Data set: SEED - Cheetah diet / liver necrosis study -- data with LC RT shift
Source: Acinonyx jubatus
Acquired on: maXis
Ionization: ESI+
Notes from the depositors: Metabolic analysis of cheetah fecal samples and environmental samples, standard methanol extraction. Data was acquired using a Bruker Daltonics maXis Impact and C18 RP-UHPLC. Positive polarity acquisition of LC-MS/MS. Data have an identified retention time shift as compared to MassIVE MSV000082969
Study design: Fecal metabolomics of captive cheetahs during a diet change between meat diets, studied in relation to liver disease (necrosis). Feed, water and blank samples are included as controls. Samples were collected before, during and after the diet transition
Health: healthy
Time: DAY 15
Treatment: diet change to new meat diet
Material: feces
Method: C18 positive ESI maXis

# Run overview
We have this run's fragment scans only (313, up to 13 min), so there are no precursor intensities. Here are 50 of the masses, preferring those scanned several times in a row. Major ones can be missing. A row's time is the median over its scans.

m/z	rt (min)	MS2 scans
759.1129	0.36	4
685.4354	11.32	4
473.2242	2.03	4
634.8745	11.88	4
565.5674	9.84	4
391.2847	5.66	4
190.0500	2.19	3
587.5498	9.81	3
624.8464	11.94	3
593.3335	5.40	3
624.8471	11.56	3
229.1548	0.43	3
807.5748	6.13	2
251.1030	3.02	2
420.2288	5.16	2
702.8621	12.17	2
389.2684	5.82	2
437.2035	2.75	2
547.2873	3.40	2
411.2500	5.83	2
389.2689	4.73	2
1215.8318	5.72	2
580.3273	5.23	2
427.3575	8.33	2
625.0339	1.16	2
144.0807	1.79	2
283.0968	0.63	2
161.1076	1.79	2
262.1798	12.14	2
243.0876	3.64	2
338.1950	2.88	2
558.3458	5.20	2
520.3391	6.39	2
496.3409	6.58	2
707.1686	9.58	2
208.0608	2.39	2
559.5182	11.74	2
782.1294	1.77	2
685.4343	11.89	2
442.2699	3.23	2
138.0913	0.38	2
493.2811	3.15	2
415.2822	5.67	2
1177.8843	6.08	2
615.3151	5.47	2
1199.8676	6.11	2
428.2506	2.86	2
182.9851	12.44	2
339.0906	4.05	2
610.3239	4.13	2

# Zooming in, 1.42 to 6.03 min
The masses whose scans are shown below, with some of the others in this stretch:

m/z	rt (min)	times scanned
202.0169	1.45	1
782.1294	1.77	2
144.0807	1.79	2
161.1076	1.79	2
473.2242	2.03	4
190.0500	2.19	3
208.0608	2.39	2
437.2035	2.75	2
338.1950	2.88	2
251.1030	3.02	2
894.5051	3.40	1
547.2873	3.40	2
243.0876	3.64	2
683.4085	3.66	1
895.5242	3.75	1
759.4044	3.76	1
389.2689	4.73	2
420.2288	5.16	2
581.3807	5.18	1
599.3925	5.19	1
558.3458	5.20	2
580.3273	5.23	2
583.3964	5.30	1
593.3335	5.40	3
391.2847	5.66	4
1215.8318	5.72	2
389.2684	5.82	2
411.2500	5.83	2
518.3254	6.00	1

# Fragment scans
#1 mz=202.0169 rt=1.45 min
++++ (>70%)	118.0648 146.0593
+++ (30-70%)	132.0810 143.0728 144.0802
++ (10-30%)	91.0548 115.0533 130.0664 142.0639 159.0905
No confident formula. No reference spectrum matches.

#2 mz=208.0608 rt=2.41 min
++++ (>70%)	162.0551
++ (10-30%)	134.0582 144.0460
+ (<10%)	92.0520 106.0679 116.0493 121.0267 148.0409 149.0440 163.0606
Best ion formula, uncertain: C10H10NO4+. Another ion of the same compound would help confirm this.
Fragment ions: 162.0551 C9H8NO2+ loss of CH2O2; 116.0493 C8H6N+ loss of C2H4O4

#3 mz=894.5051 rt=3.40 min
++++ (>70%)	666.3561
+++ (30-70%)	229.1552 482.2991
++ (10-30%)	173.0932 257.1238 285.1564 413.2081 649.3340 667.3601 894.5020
No confident formula. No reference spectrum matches.

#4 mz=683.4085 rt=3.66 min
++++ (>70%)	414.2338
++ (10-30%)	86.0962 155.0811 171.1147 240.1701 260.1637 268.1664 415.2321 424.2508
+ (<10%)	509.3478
C31H55N8O9+; most likely C31H54N8O9 as [M+H]+. No structure assigned.
Fragment ions: 424.2508 C15H34N7O7+; 414.2338 C18H32N5O6+; 268.1664 C13H22N3O3+; 260.1637 C16H22NO2+; 240.1701 C12H22N3O2+; 155.0811 C7H11N2O2+; 86.0962 C5H12N+

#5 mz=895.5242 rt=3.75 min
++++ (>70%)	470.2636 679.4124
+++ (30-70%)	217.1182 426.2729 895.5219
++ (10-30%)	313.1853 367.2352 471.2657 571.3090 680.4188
No confident formula. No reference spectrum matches.

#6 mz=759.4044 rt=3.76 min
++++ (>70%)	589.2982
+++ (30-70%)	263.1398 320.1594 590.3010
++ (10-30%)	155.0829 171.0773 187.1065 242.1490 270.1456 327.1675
C36H55N8O10+; most likely C36H54N8O10 as [M+H]+. No structure assigned.
Fragment ions: 589.2982 C28H41N6O8+; 263.1398 C14H19N2O3+; 171.0773 C7H11N2O3+

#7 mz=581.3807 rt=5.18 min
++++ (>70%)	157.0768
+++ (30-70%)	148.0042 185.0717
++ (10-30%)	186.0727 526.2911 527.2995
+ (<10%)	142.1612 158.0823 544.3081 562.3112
Fragments with one fitting formula: 157.0768 C10H9N2+. No confident formula. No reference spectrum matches.

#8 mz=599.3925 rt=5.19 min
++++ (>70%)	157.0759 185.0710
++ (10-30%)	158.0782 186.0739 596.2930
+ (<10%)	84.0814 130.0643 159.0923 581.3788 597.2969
Fragments with one fitting formula: 159.0923 C10H11N2+, 157.0759 C10H9N2+, 84.0814 C5H10N+. No confident formula. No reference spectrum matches.

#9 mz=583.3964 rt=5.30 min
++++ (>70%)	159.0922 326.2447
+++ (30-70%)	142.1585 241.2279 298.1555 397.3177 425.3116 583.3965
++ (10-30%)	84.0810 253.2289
Fragments with one fitting formula: 159.0922 C10H11N2+, 142.1585 C9H20N+, 84.0810 C5H10N+. Often a marker: 159.0922 (tryptophan immonium), 84.0810 (lysine or pipecolate immonium); isomers are possible. No confident formula. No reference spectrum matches.

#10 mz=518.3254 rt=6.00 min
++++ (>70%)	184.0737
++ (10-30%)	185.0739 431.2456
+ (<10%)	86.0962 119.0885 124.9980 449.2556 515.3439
Best ion formula, uncertain: C26H49NO7P+. This scan alone may not settle the call.
Fragment ions: 184.0737 C5H15NO4P+; 86.0962 C5H12N+

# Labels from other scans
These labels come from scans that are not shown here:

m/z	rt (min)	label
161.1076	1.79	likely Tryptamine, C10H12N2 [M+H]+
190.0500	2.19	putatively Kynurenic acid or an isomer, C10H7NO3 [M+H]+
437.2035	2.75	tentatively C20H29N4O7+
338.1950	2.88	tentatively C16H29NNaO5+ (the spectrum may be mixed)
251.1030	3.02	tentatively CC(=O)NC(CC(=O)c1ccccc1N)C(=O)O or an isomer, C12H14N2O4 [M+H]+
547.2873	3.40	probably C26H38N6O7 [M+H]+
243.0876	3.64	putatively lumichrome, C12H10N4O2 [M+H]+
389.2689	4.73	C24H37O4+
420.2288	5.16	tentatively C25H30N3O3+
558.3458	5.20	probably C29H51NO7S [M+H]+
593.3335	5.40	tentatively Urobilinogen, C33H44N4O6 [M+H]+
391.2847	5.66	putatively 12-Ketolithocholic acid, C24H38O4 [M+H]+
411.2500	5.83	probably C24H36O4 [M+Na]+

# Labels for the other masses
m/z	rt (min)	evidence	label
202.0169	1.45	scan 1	no label
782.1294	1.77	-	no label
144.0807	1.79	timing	probably [M+H-NH3]+ of the molecule that gives 161.1076 (likely Tryptamine)
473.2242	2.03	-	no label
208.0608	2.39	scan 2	tentatively C10H10NO4+
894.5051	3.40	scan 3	no label
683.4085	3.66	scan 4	probably C31H54N8O9 [M+H]+
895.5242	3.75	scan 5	no label
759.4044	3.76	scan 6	probably C36H54N8O10 [M+H]+
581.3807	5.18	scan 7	no label
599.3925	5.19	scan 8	no label
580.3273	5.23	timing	probably [M+Na]+ of the molecule that gives 558.3458 (C29H51NO7S)
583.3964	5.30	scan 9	no label
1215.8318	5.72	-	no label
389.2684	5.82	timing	probably [M+H]+ of the molecule that gives 411.2500 (C24H36O4)
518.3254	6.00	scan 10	tentatively C26H49NO7P+

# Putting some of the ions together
- At 1.79 min, 2 masses probably come from one molecule, likely Tryptamine (C10H12N2): 161.1076 [M+H]+ and 144.0807 [M+H-NH3]+.
- At 5.20 min, 2 masses probably come from one molecule, C29H51NO7S: 558.3458 [M+H]+ and 580.3273 [M+Na]+.
- At 5.83 min, 2 masses probably come from one molecule, C24H36O4: 411.2500 [M+Na]+ and 389.2684 [M+H]+.